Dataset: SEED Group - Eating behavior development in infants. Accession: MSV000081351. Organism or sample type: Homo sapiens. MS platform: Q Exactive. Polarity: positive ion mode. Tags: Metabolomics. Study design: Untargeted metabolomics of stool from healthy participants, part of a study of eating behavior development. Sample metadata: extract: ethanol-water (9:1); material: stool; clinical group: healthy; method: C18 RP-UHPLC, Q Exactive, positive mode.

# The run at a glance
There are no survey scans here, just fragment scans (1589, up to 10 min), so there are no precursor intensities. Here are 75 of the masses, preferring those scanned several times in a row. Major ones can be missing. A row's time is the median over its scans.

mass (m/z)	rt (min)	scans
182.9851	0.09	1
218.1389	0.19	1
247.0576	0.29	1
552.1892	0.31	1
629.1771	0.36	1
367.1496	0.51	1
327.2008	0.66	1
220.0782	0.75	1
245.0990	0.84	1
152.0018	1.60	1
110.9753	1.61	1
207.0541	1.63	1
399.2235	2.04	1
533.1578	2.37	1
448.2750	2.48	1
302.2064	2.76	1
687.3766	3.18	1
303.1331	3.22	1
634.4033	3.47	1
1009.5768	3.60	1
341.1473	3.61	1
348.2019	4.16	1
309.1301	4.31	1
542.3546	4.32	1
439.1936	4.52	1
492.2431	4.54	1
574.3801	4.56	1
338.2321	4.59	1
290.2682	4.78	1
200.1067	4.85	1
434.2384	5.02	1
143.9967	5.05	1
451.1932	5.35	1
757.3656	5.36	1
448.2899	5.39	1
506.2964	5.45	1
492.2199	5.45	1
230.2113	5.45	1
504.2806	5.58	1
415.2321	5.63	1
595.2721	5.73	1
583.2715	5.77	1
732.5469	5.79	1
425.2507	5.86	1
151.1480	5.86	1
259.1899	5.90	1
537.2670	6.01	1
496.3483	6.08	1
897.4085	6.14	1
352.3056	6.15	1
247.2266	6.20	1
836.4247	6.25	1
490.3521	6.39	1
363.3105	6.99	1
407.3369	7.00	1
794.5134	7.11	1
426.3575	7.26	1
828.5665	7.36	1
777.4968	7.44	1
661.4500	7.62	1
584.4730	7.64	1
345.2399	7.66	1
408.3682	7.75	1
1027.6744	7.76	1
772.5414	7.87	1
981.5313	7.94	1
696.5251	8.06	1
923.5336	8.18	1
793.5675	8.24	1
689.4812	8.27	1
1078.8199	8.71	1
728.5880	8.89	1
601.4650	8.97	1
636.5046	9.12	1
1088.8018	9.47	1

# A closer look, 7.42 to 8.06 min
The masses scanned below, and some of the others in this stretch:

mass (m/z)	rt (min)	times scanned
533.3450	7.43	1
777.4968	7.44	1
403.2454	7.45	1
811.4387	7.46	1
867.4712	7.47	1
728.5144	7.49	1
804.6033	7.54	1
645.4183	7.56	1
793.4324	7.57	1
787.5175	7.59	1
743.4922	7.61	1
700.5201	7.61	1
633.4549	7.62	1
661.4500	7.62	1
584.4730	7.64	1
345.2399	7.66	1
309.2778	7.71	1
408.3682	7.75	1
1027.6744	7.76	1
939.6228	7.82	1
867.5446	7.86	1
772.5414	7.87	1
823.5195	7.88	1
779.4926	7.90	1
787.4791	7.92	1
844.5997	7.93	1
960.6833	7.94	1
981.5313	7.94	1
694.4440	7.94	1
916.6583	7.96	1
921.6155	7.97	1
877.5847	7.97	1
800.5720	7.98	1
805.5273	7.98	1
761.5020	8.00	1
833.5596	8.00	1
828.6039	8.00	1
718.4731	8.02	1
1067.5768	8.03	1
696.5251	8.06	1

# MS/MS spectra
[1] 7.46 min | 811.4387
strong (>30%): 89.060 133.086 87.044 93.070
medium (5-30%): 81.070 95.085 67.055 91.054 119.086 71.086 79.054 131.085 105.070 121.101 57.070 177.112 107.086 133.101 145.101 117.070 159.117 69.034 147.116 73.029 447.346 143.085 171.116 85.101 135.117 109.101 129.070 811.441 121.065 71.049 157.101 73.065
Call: Low-mass fragments fit 171.116 C13H15+, 159.117 C12H15+, 157.101 C12H13+, 147.116 C11H15+, 145.101 C11H13+, 143.085 C11H11+, 135.117 C10H15+, 131.085 C10H11+, 129.070 C10H9+, 121.065 C8H9O+, 119.086 C9H11+, 117.070 C9H9+, 109.101 C8H13+, 107.086 C8H11+, 105.070 C8H9+, 95.085 C7H11+, 93.070 C7H9+, 91.054 C7H7+, 89.060 C4H9O2+, 87.044 C4H7O2+, 85.101 C6H13+, 81.070 C6H9+, 79.054 C6H7+, 73.065 C4H9O+, 73.029 C3H5O2+, 71.086 C5H11+, 71.049 C4H7O+, 69.034 C4H5O+, 67.055 C5H7+, 57.070 C4H9+.

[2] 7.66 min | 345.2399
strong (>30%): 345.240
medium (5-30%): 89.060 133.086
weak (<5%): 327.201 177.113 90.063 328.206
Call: The ion is C20H34NaO3+. This ion alone may not settle the call. Confidence 0.92.

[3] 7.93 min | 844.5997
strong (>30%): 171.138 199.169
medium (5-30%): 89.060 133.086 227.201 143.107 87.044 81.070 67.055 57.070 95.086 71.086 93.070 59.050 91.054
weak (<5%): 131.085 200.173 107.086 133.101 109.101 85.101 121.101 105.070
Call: Tentatively CCCCCCCCCC(=O)OCCOCCOCCOCCOCCOCCOCCOCCOCCOCCOCCOCCOC(=O)CCCCCCC or a related isomer (C42H82O15, [M+NH4]+). Confidence 0.52.
Peaks:
227.201 C14H27O2+
199.169 C12H23O2+
171.138 C10H19O2+
143.107 C8H15O2+
131.085 C10H11+
109.101 C8H13+
107.086 C8H11+
105.070 C8H9+
95.086 C7H11+
93.070 C7H9+
91.054 C7H7+
89.060 C4H9O2+
87.044 C4H7O2+
85.101 C6H13+
81.070 C6H9+
71.086 C5H11+
67.055 C5H7+
59.050 C3H7O+
57.070 C4H9+
Structure candidates for C42H82O15 [M+NH4]+, most likely first:
0.31 CCCCCCCCCC(=O)OCCOCCOCCOCCOCCOCCOCCOCCOCCOCCOCCOCCOC(=O)CCCCCCC
0.15 CCCCCCCCCC(=O)OCCOCCOCCOCCOCCOCCOCCOCCOCCOCCOCCOCCOC(=O)C(CC)CCCC
0.06 CCCCCCCCCCCC(=O)OCCOCCOCCOCCOCCOCCOCCOCCOCCOCCOCCOCCOC(=O)CCCCC
0.48 something else

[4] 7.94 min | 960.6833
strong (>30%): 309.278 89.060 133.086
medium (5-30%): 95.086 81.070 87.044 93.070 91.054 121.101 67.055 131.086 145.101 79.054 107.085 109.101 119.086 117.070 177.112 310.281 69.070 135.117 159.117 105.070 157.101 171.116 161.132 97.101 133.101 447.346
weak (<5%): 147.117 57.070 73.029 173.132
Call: Low-mass fragments fit 171.116 C13H15+, 161.132 C12H17+, 159.117 C12H15+, 157.101 C12H13+, 145.101 C11H13+, 135.117 C10H15+, 131.086 C10H11+, 119.086 C9H11+, 117.070 C9H9+, 109.101 C8H13+, 107.085 C8H11+, 105.070 C8H9+, 97.101 C7H13+, 95.086 C7H11+, 93.070 C7H9+, 91.054 C7H7+, 89.060 C4H9O2+, 87.044 C4H7O2+, 81.070 C6H9+, 79.054 C6H7+, 69.070 C5H9+, 67.055 C5H7+.

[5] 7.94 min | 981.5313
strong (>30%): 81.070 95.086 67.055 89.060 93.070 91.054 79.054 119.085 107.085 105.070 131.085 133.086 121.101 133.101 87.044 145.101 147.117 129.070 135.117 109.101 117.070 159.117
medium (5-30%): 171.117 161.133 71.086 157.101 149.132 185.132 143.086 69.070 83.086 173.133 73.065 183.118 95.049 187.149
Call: Low-mass fragments fit 173.133 C13H17+, 171.117 C13H15+, 161.133 C12H17+, 159.117 C12H15+, 157.101 C12H13+, 149.132 C11H17+, 147.117 C11H15+, 145.101 C11H13+, 143.086 C11H11+, 135.117 C10H15+, 131.085 C10H11+, 129.070 C10H9+, 119.085 C9H11+, 117.070 C9H9+, 109.101 C8H13+, 107.085 C8H11+, 105.070 C8H9+, 95.086 C7H11+, 95.049 C6H7O+, 93.070 C7H9+, 91.054 C7H7+, 89.060 C4H9O2+, 87.044 C4H7O2+, 83.086 C6H11+, 81.070 C6H9+, 79.054 C6H7+, 73.065 C4H9O+, 71.086 C5H11+, 69.070 C5H9+, 67.055 C5H7+.

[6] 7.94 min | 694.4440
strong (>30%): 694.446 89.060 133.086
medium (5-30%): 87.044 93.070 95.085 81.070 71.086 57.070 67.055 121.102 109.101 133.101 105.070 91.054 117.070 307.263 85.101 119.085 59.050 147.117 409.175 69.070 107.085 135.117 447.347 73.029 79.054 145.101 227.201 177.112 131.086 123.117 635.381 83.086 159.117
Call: Formula candidates: C38H65NO8P+, score 0.57. Top candidate: [M+H]+ of C38H64NO8P. If C38H65NO8P+: fragment formulas: 447.347 C28H47O4+, 307.263 C20H35O2+, 227.201 C14H27O2+, 159.117 C12H15+, 147.117 C11H15+, 145.101 C11H13+, 135.117 C10H15+, 131.086 C10H11+, 123.117 C9H15+, 119.085 C9H11+, 117.070 C9H9+, 109.101 C8H13+, 107.085 C8H11+, 105.070 C8H9+, 95.085 C7H11+, 93.070 C7H9+, 91.054 C7H7+, 87.044 C4H7O2+, 85.101 C6H13+, 83.086 C6H11+, 81.070 C6H9+, 79.054 C6H7+, 73.029 C3H5O2+, 71.086 C5H11+, 69.070 C5H9+, 67.055 C5H7+, 59.050 C3H7O+, 57.070 C4H9+.

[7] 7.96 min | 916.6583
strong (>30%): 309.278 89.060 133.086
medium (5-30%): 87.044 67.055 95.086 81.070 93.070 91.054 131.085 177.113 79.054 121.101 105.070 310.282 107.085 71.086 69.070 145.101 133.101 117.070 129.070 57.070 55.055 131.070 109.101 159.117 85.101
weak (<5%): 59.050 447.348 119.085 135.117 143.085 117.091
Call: [M+NH4]+ of C46H90O16; probably CCCCCCCCC=CCCCCCCCC(=O)OCCOCCOCCOCCOCCOCCOCCOCCOCCOCCOCCOCCOCCOCCO or a near isomer. Confidence 0.72.
Peaks:
447.348 C28H47O4+
309.278 C20H37O2+
177.113 C8H17O4+
159.117 C12H15+
145.101 C11H13+
143.085 C11H11+
135.117 C10H15+
131.085 C10H11+
131.070 C6H11O3+
129.070 C10H9+
119.085 C9H11+
117.091 C6H13O2+
117.070 C9H9+
109.101 C8H13+
107.085 C8H11+
105.070 C8H9+
95.086 C7H11+
93.070 C7H9+
91.054 C7H7+
89.060 C4H9O2+
87.044 C4H7O2+
85.101 C6H13+
81.070 C6H9+
79.054 C6H7+
71.086 C5H11+
69.070 C5H9+
67.055 C5H7+
59.050 C3H7O+
57.070 C4H9+
55.055 C4H7+

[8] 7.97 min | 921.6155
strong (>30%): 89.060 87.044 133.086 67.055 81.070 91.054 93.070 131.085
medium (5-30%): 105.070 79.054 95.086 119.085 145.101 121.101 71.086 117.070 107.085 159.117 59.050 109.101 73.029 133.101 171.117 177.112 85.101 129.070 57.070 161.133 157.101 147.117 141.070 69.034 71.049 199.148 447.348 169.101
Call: Elutes with scan 7, and together they fit one molecule, C46H90O16, as [M+NH4]+ there and [M+Na]+ here. Tentatively CCCCCCCCC=CCCCCCCCC(=O)OCCOCCOCCOCCOCCOCCOCCOCCOCCOCCOCCOCCOCCOCCO or a related isomer (C46H90O16, [M+Na]+). This ion alone may not settle the call. Confidence 0.66.
Peaks:
447.348 C28H47O4+
199.148 C15H19+
177.112 C8H17O4+
171.117 C13H15+
169.101 C13H13+
161.133 C12H17+
159.117 C12H15+
157.101 C12H13+
147.117 C11H15+
145.101 C11H13+
141.070 C11H9+
131.085 C10H11+
129.070 C10H9+
119.085 C9H11+
117.070 C9H9+
109.101 C8H13+
107.085 C8H11+
105.070 C8H9+
95.086 C7H11+
93.070 C7H9+
91.054 C7H7+
89.060 C4H9O2+
87.044 C4H7O2+
85.101 C6H13+
81.070 C6H9+
79.054 C6H7+
73.029 C3H5O2+
71.086 C5H11+
71.049 C4H7O+
69.034 C4H5O+
67.055 C5H7+
59.050 C3H7O+
57.070 C4H9+

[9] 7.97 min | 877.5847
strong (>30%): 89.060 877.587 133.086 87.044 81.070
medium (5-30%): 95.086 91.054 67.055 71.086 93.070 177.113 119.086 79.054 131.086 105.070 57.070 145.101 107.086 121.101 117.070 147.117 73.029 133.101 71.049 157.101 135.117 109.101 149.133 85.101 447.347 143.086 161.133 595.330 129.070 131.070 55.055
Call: Tentative composition C44H86NaO15+. This ion alone may not settle the call. Confidence 0.62.
Peaks:
877.587 C44H86NaO15+ precursor
447.347 C28H47O4+
177.113 C8H17O4+
161.133 C12H17+
157.101 C12H13+
149.133 C11H17+
147.117 C11H15+
145.101 C11H13+
143.086 C11H11+
135.117 C10H15+
131.086 C10H11+
131.070 C6H11O3+
129.070 C10H9+
119.086 C9H11+
117.070 C9H9+
109.101 C8H13+
107.086 C8H11+
105.070 C8H9+
95.086 C7H11+
93.070 C7H9+
91.054 C7H7+
89.060 C4H9O2+
87.044 C4H7O2+
85.101 C6H13+
81.070 C6H9+
79.054 C6H7+
73.029 C3H5O2+
71.086 C5H11+
71.049 C4H7O+
67.055 C5H7+
57.070 C4H9+
55.055 C4H7+

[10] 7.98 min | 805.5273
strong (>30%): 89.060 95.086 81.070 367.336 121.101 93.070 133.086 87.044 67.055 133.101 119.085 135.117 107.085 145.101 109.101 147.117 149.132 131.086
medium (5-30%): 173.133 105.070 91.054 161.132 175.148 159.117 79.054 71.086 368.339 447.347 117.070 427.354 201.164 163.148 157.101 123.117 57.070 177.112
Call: Tentatively CCCCCCCCCCCC(=O)OCCOCCOCCOCCOCCOCCOCCOCCOCCOCCOCCOC(=O)CCCCC or a related isomer (C40H78O14, [M+Na]+). This ion alone may not settle the call. Confidence 0.51.
Peaks:
367.336 C27H43+
201.164 C15H21+
177.112 C8H17O4+
175.148 C13H19+
173.133 C13H17+
163.148 C12H19+
161.132 C12H17+
159.117 C12H15+
157.101 C12H13+
149.132 C11H17+
147.117 C11H15+
145.101 C11H13+
135.117 C10H15+
131.086 C10H11+
123.117 C9H15+
119.085 C9H11+
117.070 C9H9+
109.101 C8H13+
107.085 C8H11+
105.070 C8H9+
95.086 C7H11+
93.070 C7H9+
91.054 C7H7+
89.060 C4H9O2+
87.044 C4H7O2+
81.070 C6H9+
79.054 C6H7+
71.086 C5H11+
67.055 C5H7+
57.070 C4H9+

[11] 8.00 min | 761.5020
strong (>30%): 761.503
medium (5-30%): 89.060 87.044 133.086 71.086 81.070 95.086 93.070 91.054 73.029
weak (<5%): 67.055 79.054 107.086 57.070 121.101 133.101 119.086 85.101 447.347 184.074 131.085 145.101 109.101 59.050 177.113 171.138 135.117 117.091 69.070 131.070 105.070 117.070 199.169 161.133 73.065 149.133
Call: Tentatively CCCCCCCCCCCC(=O)OCCOCCOCCOCCOCCOCCOCCOCCOCCOCCOC(=O)CCCCC or a related isomer (C38H74O13, [M+Na]+). This ion alone may not settle the call. Confidence 0.55.
Peaks:
761.503 C38H74NaO13+ precursor
199.169 C12H23O2+
177.113 C8H17O4+
171.138 C10H19O2+
161.133 C12H17+
149.133 C11H17+
145.101 C11H13+
135.117 C10H15+
131.085 C10H11+
131.070 C6H11O3+
119.086 C9H11+
117.091 C6H13O2+
117.070 C9H9+
109.101 C8H13+
107.086 C8H11+
105.070 C8H9+
95.086 C7H11+
93.070 C7H9+
91.054 C7H7+
89.060 C4H9O2+
87.044 C4H7O2+
85.101 C6H13+
81.070 C6H9+
79.054 C6H7+
73.065 C4H9O+
73.029 C3H5O2+
71.086 C5H11+
69.070 C5H9+
67.055 C5H7+
59.050 C3H7O+
57.070 C4H9+

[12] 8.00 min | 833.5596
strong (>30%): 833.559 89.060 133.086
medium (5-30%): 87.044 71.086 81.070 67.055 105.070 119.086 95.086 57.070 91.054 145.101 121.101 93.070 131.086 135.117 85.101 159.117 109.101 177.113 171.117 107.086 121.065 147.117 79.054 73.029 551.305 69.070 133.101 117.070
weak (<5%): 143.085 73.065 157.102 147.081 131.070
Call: Tentative composition C42H82NaO14+. This ion alone may not settle the call. Confidence 0.73.
Peaks:
833.559 C42H82NaO14+ precursor
177.113 C8H17O4+
171.117 C13H15+
159.117 C12H15+
157.102 C12H13+
147.117 C11H15+
147.081 C10H11O+
145.101 C11H13+
143.085 C11H11+
135.117 C10H15+
131.086 C10H11+
131.070 C6H11O3+
121.065 C8H9O+
119.086 C9H11+
117.070 C9H9+
109.101 C8H13+
107.086 C8H11+
105.070 C8H9+
95.086 C7H11+
93.070 C7H9+
91.054 C7H7+
89.060 C4H9O2+
87.044 C4H7O2+
85.101 C6H13+
81.070 C6H9+
79.054 C6H7+
73.065 C4H9O+
73.029 C3H5O2+
71.086 C5H11+
69.070 C5H9+
67.055 C5H7+
57.070 C4H9+

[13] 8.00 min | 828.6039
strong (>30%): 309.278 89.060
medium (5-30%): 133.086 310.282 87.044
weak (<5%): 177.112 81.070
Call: Tentatively CCCCCCCCC=CCCCCCCCC(=O)OCCOCCOCCOCCOCCOCCOCCOCCOCCOCCOCCOCCO or a related isomer (C42H82O14, [M+NH4]+). Confidence 0.69.
Peaks:
309.278 C20H37O2+
177.112 C8H17O4+
89.060 C4H9O2+
87.044 C4H7O2+
81.070 C6H9+

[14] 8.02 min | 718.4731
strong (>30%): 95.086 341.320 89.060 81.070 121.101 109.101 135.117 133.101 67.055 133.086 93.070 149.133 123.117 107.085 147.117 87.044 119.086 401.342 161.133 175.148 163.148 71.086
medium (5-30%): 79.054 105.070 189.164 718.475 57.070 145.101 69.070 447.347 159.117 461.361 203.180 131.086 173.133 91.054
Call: Formula candidates: C37H68NO12+, score 0.63. Top candidate: [M+NH4]+ of C37H64O12. If C37H68NO12+: assigned ions: 461.361 C29H49O4+, 447.347 C28H47O4+, 401.342 C27H45O2+, 341.320 C25H41+, 203.180 C15H23+, 189.164 C14H21+, 175.148 C13H19+, 173.133 C13H17+, 163.148 C12H19+, 161.133 C12H17+, 159.117 C12H15+, 149.133 C11H17+, 147.117 C11H15+, 145.101 C11H13+, 135.117 C10H15+, 131.086 C10H11+, 123.117 C9H15+, 119.086 C9H11+, 109.101 C8H13+, 107.085 C8H11+, 105.070 C8H9+, 95.086 C7H11+, 93.070 C7H9+, 91.054 C7H7+, 89.060 C4H9O2+, 87.044 C4H7O2+, 81.070 C6H9+, 79.054 C6H7+, 71.086 C5H11+, 69.070 C5H9+, 67.055 C5H7+, 57.070 C4H9+. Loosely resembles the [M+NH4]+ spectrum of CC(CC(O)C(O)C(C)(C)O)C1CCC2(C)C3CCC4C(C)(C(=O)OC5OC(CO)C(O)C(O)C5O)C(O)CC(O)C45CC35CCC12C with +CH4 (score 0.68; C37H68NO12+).

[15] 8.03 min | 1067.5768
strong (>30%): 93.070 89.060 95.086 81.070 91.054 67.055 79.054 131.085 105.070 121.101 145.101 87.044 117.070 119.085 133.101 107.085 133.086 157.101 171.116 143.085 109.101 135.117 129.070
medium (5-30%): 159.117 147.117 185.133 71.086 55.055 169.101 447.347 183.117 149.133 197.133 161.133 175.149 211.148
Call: Low-mass fragments fit 171.116 C13H15+, 169.101 C13H13+, 161.133 C12H17+, 159.117 C12H15+, 157.101 C12H13+, 149.133 C11H17+, 147.117 C11H15+, 145.101 C11H13+, 143.085 C11H11+, 135.117 C10H15+, 131.085 C10H11+, 129.070 C10H9+, 119.085 C9H11+, 117.070 C9H9+, 109.101 C8H13+, 107.085 C8H11+, 105.070 C8H9+, 95.086 C7H11+, 93.070 C7H9+, 91.054 C7H7+, 89.060 C4H9O2+, 87.044 C4H7O2+, 81.070 C6H9+, 79.054 C6H7+, 71.086 C5H11+, 67.055 C5H7+, 55.055 C4H7+.

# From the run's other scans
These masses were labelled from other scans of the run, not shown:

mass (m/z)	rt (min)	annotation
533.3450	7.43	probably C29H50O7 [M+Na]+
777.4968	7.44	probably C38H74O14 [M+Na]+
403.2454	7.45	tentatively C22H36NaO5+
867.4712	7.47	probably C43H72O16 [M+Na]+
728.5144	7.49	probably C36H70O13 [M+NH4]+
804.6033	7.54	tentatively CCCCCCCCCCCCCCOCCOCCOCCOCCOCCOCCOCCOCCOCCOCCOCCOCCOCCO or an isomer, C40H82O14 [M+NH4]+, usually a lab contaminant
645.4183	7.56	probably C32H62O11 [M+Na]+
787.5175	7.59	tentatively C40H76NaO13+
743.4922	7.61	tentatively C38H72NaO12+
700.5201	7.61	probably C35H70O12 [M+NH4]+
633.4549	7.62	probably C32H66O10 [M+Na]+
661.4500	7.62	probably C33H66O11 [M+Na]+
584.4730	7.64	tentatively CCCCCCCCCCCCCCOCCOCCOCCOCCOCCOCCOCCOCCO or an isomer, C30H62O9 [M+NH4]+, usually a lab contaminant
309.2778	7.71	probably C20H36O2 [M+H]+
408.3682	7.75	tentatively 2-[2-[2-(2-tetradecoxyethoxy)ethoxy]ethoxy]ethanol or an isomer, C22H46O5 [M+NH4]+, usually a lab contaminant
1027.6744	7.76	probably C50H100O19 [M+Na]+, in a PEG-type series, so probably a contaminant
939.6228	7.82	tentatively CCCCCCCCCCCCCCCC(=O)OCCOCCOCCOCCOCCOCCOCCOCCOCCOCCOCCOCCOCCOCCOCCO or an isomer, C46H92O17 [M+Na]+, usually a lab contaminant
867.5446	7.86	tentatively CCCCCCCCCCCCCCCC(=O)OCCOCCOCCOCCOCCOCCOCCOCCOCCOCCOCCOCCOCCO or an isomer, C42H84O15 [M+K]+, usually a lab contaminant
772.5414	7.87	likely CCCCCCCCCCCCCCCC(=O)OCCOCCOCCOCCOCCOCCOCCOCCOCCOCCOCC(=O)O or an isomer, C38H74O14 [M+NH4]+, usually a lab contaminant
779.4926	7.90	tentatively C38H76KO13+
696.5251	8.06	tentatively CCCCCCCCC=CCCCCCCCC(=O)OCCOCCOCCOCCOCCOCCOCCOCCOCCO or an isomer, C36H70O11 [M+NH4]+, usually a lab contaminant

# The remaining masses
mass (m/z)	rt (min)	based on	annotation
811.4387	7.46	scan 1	unknown
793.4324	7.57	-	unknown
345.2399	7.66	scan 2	probably C20H34NaO3+
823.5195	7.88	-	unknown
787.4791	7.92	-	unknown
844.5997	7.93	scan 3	tentatively CCCCCCCCCC(=O)OCCOCCOCCOCCOCCOCCOCCOCCOCCOCCOCCOCCOC(=O)CCCCCCC or an isomer, C42H82O15 [M+NH4]+, usually a lab contaminant
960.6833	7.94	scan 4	unknown
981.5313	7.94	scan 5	unknown
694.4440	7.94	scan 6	unknown
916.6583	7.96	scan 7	likely CCCCCCCCC=CCCCCCCCC(=O)OCCOCCOCCOCCOCCOCCOCCOCCOCCOCCOCCOCCOCCOCCO or an isomer, C46H90O16 [M+NH4]+, usually a lab contaminant
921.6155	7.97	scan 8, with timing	probably [M+Na]+ of the molecule that gives 916.6583 (C46H90O16), usually a lab contaminant
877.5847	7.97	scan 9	tentatively C44H86NaO15+
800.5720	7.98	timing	probably [M+NH4]+ of the molecule that gives 805.5273 (C40H78O14), usually a lab contaminant
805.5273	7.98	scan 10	tentatively CCCCCCCCCCCC(=O)OCCOCCOCCOCCOCCOCCOCCOCCOCCOCCOCCOC(=O)CCCCC or an isomer, C40H78O14 [M+Na]+, usually a lab contaminant
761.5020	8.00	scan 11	tentatively CCCCCCCCCCCC(=O)OCCOCCOCCOCCOCCOCCOCCOCCOCCOCCOC(=O)CCCCC or an isomer, C38H74O13 [M+Na]+, usually a lab contaminant
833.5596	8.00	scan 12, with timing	probably [M+Na]+ of the molecule that gives 828.6039 (C42H82O14), usually a lab contaminant
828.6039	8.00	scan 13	tentatively CCCCCCCCC=CCCCCCCCC(=O)OCCOCCOCCOCCOCCOCCOCCOCCOCCOCCOCCOCCO or an isomer, C42H82O14 [M+NH4]+, usually a lab contaminant
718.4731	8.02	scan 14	unknown
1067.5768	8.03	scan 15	unknown

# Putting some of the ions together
- At 7.96 min, 2 masses probably come from one molecule, likely CCCCCCCCC=CCCCCCCCC(=O)OCCOCCOCCOCCOCCOCCOCCOCCOCCOCCOCCOCCOCCOCCO or an isomer (C46H90O16), usually a lab contaminant: 916.6583 [M+NH4]+ and 921.6155 [M+Na]+.
- At 7.98 min, 2 masses probably come from one molecule, tentatively CCCCCCCCCCCC(=O)OCCOCCOCCOCCOCCOCCOCCOCCOCCOCCOCCOC(=O)CCCCC or an isomer (C40H78O14), usually a lab contaminant: 805.5273 [M+Na]+ and 800.5720 [M+NH4]+.
- At 8.00 min, 2 masses probably come from one molecule, tentatively CCCCCCCCC=CCCCCCCCC(=O)OCCOCCOCCOCCOCCOCCOCCOCCOCCOCCOCCOCCO or an isomer (C42H82O14), usually a lab contaminant: 828.6039 [M+NH4]+ and 833.5596 [M+Na]+.